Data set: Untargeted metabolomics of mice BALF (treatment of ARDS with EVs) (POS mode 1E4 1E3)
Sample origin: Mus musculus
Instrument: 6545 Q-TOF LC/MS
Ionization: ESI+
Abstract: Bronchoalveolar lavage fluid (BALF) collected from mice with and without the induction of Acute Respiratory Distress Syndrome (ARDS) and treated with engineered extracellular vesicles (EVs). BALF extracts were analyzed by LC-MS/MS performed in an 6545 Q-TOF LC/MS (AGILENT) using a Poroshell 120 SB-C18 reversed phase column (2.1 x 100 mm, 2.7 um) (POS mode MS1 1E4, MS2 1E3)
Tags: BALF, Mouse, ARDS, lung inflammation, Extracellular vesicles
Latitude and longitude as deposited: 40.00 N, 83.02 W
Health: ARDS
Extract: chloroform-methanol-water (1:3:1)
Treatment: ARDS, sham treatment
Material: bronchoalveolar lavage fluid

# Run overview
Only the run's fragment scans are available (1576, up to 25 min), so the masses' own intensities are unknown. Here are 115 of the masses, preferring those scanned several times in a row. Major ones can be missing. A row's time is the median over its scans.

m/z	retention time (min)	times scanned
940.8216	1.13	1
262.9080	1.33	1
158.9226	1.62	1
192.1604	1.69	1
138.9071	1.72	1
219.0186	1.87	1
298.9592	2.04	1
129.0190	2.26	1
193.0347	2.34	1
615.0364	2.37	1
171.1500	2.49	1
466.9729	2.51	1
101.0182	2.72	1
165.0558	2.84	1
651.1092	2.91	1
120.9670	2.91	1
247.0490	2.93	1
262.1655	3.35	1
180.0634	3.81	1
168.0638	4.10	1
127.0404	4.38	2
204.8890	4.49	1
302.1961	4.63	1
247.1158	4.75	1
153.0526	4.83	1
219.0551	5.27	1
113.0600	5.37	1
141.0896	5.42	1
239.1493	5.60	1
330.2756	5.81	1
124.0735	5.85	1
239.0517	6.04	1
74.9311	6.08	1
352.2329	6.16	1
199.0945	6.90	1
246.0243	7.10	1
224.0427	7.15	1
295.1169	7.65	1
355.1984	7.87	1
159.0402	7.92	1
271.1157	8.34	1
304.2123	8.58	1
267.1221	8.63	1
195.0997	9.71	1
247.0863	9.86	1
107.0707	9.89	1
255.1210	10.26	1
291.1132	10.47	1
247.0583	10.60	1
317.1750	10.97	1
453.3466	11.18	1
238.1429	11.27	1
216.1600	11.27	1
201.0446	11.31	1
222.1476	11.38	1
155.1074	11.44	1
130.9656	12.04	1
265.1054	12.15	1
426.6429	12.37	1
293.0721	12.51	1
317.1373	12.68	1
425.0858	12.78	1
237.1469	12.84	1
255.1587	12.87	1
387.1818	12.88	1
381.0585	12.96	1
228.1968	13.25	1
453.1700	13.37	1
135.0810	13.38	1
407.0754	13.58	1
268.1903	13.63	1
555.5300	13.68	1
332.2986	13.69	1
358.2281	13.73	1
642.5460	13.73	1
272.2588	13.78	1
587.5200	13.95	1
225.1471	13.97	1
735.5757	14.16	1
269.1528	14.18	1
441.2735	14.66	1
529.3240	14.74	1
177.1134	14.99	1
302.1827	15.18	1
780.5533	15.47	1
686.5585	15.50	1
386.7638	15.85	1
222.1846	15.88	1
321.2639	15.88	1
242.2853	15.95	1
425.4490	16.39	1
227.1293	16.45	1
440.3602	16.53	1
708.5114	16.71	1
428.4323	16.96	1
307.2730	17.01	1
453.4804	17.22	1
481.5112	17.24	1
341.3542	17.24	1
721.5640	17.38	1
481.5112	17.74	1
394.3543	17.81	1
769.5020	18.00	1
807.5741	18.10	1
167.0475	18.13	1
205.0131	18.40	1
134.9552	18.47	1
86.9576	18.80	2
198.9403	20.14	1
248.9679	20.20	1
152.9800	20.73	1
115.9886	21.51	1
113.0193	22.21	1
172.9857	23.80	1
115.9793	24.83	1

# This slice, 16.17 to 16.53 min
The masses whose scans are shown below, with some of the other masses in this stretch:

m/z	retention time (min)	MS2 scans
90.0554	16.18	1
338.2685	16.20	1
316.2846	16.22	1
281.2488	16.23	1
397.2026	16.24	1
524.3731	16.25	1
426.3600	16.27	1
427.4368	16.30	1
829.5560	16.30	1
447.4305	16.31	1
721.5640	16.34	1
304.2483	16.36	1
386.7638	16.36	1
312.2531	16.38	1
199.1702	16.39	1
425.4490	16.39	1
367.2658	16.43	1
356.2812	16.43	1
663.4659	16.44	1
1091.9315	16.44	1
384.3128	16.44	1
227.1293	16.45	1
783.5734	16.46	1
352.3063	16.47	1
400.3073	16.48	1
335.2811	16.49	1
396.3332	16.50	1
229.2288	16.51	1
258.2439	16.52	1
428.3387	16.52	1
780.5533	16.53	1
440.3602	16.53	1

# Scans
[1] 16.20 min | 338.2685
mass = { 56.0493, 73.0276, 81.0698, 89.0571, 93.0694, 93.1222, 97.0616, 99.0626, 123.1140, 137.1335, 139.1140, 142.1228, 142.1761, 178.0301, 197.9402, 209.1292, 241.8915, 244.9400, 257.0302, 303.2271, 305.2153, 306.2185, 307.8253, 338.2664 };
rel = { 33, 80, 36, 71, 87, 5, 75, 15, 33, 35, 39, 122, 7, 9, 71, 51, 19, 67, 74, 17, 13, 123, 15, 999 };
No confident match or formula.

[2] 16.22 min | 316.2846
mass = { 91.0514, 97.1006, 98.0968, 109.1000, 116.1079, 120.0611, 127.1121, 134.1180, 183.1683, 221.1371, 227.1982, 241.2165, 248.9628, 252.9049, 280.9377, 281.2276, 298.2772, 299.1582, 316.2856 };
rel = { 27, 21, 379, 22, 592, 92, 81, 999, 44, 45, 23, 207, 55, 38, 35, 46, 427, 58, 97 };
Likely N,N-bis(2-hydroxypropyl)dodecanamide, CCCCCCCCCCCC(=O)N(CC(C)O)CC(C)O or a close isomer (C18H37NO3, [M+H]+). Class: Fatty Acyls.
Peaks: 98.0968: C6H12N+; 116.1079: C6H14NO+; 127.1121: C8H15O+; 134.1180: C6H16NO2+; 241.2165: C15H29O2+; 316.2856: C18H38NO3+ precursor

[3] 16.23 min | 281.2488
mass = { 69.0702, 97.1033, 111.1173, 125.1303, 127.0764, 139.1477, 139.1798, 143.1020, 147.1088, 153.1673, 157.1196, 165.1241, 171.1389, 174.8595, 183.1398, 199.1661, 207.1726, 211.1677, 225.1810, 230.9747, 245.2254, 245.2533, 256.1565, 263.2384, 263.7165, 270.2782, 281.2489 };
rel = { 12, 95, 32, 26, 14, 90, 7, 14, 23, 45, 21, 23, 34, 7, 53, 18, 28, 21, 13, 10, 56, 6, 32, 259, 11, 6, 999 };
Tentatively the lipid FA 18:2 (C18H32O2, [M+H]+).
Peaks: 69.0702: C5H9+; 111.1173: C8H15+; 127.0764: C7H11O2+; 139.1477: C10H19+; 171.1389: C10H19O2+; 245.2254: C18H29+; 263.2384: C18H31O+; 281.2489: C18H33O2+ precursor

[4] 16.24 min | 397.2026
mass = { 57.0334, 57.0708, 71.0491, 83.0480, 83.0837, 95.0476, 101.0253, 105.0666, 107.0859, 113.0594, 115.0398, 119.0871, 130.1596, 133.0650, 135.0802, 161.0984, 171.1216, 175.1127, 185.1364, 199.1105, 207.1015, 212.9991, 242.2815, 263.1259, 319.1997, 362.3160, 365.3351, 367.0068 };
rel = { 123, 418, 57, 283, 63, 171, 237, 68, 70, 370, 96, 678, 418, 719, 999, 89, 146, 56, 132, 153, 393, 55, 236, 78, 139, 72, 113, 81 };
Tentative composition C24H29O5+.
Peaks: 57.0334: C3H5O+; 57.0708: C4H9+; 71.0491: C4H7O+; 107.0859: C8H11+; 113.0594: C6H9O2+; 115.0398: C5H7O3+; 133.0650: C9H9O+; 135.0802: C9H11O+; 175.1127: C12H15O+; 207.1015: C12H15O3+

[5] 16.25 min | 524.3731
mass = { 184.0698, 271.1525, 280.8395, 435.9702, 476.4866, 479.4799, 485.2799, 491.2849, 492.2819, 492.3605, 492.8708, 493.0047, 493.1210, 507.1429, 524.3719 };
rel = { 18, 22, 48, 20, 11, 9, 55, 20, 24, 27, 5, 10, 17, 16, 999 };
The ion is C26H55NO7P+.

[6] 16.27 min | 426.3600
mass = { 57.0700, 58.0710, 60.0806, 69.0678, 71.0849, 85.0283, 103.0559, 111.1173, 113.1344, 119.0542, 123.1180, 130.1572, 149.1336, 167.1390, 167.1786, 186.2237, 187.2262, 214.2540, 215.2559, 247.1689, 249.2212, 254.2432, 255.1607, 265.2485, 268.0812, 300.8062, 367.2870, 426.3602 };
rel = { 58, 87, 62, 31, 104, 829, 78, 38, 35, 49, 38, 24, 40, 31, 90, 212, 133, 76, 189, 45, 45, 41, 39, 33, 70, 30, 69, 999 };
Fragments are those of a acylcarnitine. Mass fits CAR 18:1, C25H47NO4, as [M+H]+. The chain is known only by its carbons and double bonds.
Peaks: 57.0700: C4H9+; 60.0806: C3H10N+; 71.0849: C5H11+; 85.0283: C4H5O2+; 111.1173: C8H15+; 149.1336: C11H17+; 214.2540: C14H32N+; 249.2212: C17H29O+; 255.1607: C14H23O4+; 426.3602: C25H48NO4+ precursor

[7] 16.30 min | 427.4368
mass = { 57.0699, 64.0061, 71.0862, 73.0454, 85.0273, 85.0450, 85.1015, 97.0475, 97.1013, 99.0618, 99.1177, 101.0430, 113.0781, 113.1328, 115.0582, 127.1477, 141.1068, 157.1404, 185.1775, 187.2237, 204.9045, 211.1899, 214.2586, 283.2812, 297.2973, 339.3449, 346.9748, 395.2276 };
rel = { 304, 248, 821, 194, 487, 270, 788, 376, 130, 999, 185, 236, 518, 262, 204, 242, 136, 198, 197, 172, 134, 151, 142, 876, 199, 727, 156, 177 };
Unknown.

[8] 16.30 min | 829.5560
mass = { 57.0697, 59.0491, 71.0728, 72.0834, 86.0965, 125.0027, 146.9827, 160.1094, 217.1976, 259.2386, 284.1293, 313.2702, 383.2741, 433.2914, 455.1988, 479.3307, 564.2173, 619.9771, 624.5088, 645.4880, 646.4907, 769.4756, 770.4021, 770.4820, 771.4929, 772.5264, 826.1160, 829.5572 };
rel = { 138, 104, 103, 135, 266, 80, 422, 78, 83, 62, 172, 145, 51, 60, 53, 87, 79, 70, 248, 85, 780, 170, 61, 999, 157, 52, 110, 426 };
Tentative composition C46H80NNaO8P+. The selected precursor is its M+1 isotope peak.

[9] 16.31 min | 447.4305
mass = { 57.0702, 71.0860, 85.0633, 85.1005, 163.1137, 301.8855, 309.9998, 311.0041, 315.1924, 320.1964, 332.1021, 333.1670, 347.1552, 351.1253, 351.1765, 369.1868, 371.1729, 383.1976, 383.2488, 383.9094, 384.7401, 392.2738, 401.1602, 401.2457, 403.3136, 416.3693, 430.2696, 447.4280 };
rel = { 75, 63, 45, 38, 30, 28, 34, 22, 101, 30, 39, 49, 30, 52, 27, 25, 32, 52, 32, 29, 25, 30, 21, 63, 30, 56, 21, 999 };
The ion is C27H56N2NaO+. This ion alone may not settle the call.

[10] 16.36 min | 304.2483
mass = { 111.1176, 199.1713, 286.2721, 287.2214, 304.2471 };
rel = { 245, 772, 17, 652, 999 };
Mass differences fit NH3 to 287.2214.

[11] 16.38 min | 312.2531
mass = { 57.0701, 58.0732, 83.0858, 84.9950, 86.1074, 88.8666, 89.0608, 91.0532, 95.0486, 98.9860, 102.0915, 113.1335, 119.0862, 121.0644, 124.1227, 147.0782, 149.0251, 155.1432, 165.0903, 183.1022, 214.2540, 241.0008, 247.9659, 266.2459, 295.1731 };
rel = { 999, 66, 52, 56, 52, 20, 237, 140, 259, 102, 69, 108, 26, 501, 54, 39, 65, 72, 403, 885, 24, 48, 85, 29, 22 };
The ion is C18H34NO3+. This scan alone may not settle the call.
Peaks: 57.0701: C4H9+; 83.0858: C6H11+; 95.0486: C6H7O+; 102.0915: C5H12NO+; 113.1335: C8H17+; 121.0644: C8H9O+; 155.1432: C10H19O+; 165.0903: C10H13O2+; 183.1022: C10H15O3+

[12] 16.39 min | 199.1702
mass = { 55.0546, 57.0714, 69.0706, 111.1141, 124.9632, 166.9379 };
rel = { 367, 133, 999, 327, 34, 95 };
The ion is C12H23O2+.
Peaks: 55.0546: C4H7+; 69.0706: C5H9+
Structure candidates for C12H24O3 [M+H-H2O]+, most likely first: CC(C)C(=O)OCC(C)(C)C(O)C(C)C: 0.10; not listed: 0.90

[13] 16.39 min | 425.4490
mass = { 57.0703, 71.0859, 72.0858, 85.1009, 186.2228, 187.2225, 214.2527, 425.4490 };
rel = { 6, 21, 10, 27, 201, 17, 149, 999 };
Likely 1-dodecyl-3-tetradecylurea, CCCCCCCCCCCCCCNC(=O)NCCCCCCCCCCCC or a close isomer (C27H56N2O, [M+H]+). Class: Organic carbonic acids and derivatives.
Peaks: 71.0859: C5H11+; 85.1009: C6H13+; 186.2228: C12H28N+; 214.2527: C14H32N+; 425.4490: C27H57N2O+ precursor

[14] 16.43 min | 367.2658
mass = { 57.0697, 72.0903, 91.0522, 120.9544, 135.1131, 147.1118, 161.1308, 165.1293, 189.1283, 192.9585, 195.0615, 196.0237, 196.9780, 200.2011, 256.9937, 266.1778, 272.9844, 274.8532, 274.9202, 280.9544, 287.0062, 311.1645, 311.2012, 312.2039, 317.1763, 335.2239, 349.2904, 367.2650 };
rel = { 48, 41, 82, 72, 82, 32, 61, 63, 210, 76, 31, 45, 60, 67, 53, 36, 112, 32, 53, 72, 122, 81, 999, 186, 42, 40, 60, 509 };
Tentative composition C25H35O2+. This scan alone may not settle the call.
Peaks: 57.0697: C4H9+; 189.1283: C13H17O+; 311.2012: C21H27O2+; 367.2650: C25H35O2+ precursor

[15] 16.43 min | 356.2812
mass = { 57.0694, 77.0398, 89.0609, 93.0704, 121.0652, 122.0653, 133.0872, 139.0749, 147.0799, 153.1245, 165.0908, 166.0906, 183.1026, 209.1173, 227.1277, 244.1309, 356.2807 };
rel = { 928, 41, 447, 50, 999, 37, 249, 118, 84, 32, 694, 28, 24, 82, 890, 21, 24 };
Likely CC(C)(C)CC(C)(C)c1ccc(OCCOCCOCCO)cc1 (C20H34O4, [M+NH4]+). Class: Benzene and substituted derivatives.
Peaks: 57.0694: C4H9+ (piece *C(C)(C)C); 93.0704: C7H9+; 121.0652: C8H9O+; 139.0749: C8H11O2+; 147.0799: C10H11O+; 165.0908: C10H13O2+; 227.1277: C12H19O4+ (piece *c1ccc(OCCOCCOCCO)cc1); 356.2807: C20H38NO4+ precursor
Structure candidates for C20H34O4 [M+NH4]+, most likely first: CC(C)(C)CC(C)(C)c1ccc(OCCOCCOCCO)cc1: 0.72; not listed: 0.28

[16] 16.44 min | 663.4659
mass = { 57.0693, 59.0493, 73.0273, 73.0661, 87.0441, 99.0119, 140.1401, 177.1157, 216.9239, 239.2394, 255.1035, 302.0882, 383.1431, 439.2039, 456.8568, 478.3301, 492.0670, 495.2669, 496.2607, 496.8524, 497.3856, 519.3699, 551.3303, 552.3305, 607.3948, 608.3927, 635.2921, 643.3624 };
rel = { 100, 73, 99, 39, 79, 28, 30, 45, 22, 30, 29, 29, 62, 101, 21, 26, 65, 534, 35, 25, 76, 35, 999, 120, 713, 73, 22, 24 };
No annotation.

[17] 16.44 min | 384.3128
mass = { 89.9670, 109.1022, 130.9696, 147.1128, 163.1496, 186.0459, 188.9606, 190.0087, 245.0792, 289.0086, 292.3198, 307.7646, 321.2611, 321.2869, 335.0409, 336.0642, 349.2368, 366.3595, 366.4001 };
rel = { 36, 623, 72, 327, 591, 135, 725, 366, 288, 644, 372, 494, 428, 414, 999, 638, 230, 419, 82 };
The ion is C22H42NO4+. This scan alone may not settle the call. Much of the strong signal is not assigned to this ion.

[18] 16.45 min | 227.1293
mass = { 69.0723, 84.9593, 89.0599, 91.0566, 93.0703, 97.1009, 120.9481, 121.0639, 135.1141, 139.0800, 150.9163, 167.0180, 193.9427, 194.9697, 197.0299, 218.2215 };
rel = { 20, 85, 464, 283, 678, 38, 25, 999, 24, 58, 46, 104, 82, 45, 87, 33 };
The ion is C12H19O4+. This scan alone may not settle the call.

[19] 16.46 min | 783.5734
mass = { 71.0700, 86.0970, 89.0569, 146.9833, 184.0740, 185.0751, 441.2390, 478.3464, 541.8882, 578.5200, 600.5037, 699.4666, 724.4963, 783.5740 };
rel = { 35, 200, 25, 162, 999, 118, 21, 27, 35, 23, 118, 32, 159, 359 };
Mass differences fit C3H9N to 724.4963.

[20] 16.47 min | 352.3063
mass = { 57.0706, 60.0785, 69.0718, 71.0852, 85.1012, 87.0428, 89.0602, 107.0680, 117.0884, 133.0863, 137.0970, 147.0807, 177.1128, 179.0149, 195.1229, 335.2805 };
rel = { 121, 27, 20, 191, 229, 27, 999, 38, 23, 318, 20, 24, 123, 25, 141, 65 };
Ion C18H42NO5+, likely [M+NH4]+ of C18H38O5; structure open. Class: Organooxygen compounds.
Peaks: 57.0706: C4H9+; 71.0852: C5H11+; 85.1012: C6H13+; 195.1229: C8H19O5+; 335.2805: C18H39O5+
Structure candidates for C18H38O5 [M+NH4]+, most likely first: 2-[2-[2-(2-decoxyethoxy)ethoxy]ethoxy]ethanol, CCCCCCCCCCOCCOCCOCCOCCO: 0.37; 2-[2-[2-[2-(8-methylnonoxy)ethoxy]ethoxy]ethoxy]ethanol, CC(C)CCCCCCCOCCOCCOCCOCCO: 0.05; not listed: 0.58

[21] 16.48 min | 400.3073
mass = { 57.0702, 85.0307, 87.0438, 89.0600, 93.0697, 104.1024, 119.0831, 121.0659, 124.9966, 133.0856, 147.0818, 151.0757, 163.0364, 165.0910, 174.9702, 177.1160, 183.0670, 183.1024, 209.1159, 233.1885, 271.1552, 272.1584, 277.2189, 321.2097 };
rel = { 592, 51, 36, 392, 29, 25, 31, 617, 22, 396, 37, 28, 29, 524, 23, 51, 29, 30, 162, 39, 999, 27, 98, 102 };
Likely Triton X-45(n=4), CC(C)(C)CC(C)(C)c1ccc(OCCOCCOCCOCCO)cc1 (C22H38O5, [M+NH4]+). Class: Benzene and substituted derivatives.
Peaks: 57.0702: C4H9+ (piece *C(C)(C)C); 165.0910: C10H13O2+; 271.1552: C14H23O5+ (piece *c1ccc(OCCOCCOCCOCCO)cc1)
Structure candidates for C22H38O5 [M+NH4]+, most likely first: Triton X-45(n=4), CC(C)(C)CC(C)(C)c1ccc(OCCOCCOCCOCCO)cc1: 0.79; not listed: 0.21

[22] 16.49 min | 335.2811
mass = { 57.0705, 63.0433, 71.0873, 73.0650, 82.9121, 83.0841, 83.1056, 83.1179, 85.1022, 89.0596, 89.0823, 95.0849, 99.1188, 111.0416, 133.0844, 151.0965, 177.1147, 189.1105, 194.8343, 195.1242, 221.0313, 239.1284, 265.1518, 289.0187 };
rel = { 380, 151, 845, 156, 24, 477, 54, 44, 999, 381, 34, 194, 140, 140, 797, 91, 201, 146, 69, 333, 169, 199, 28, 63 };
The ion is C18H39O5+. This ion alone may not settle the call.

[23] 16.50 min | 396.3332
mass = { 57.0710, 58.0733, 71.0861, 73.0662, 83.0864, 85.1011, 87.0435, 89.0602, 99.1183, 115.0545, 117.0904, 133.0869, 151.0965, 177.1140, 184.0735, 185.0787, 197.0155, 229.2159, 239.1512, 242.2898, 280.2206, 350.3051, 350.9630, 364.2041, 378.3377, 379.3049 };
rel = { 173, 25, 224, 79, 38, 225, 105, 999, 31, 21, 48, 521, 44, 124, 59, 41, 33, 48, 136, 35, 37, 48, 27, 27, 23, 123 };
[M+NH4]+ of C20H42O6; a weak lead is 2-[2-[2-[2-(2-decoxyethoxy)ethoxy]ethoxy]ethoxy]ethanol, CCCCCCCCCCOCCOCCOCCOCCOCCO or something close to it. Class: Organooxygen compounds.
Peaks: 71.0861: C5H11+; 85.1011: C6H13+; 87.0435: C4H7O2+; 89.0602: C4H9O2+; 117.0904: C6H13O2+; 133.0869: C6H13O3+; 151.0965: C6H15O4+; 379.3049: C20H43O6+

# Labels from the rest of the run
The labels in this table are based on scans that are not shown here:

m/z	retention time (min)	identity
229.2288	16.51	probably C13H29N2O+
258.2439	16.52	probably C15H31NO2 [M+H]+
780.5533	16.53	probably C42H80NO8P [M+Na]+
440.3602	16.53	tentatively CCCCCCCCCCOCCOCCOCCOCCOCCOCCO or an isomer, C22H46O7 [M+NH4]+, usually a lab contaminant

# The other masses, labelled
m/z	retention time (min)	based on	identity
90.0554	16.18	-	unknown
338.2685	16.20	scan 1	unknown
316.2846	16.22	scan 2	likely N,N-bis(2-hydroxypropyl)dodecanamide or an isomer, C18H37NO3 [M+H]+, usually a lab contaminant
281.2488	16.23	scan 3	tentatively FA 18:2, C18H32O2 [M+H]+
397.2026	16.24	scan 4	tentatively C24H29O5+
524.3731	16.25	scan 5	probably C26H55NO7P+
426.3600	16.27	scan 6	CAR 18:1, C25H47NO4 [M+H]+
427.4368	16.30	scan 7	unknown
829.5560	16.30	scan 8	perhaps an isotope peak of C46H80NNaO8P+
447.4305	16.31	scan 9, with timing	probably [M+Na]+ of the molecule that gives 425.4490 (likely 1-dodecyl-3-tetradecylurea or an isomer), usually a lab contaminant
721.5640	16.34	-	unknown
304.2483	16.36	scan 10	unknown
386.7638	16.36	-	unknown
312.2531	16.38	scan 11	probably C18H34NO3+
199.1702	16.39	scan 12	C12H23O2+
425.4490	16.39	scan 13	likely 1-dodecyl-3-tetradecylurea or an isomer, C27H56N2O [M+H]+, usually a lab contaminant
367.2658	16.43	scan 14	tentatively C25H35O2+
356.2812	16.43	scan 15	likely CC(C)(C)CC(C)(C)c1ccc(OCCOCCOCCO)cc1, C20H34O4 [M+NH4]+, usually a lab contaminant
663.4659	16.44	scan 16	unknown
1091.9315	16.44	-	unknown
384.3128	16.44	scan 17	probably C22H42NO4+ (the spectrum may be mixed)
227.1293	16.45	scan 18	probably C12H19O4+
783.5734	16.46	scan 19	unknown
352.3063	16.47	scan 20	probably C18H38O5 [M+NH4]+
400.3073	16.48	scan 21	likely Triton X-45(n=4), C22H38O5 [M+NH4]+, usually a lab contaminant
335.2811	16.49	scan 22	probably C18H39O5+
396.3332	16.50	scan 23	tentatively 2-[2-[2-[2-(2-decoxyethoxy)ethoxy]ethoxy]ethoxy]ethanol or an isomer, C20H42O6 [M+NH4]+, usually a lab contaminant
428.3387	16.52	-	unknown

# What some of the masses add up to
- At 16.39 min, 2 masses probably come from one molecule, likely 1-dodecyl-3-tetradecylurea or an isomer (C27H56N2O), usually a lab contaminant: 425.4490 [M+H]+ and 447.4305 [M+Na]+.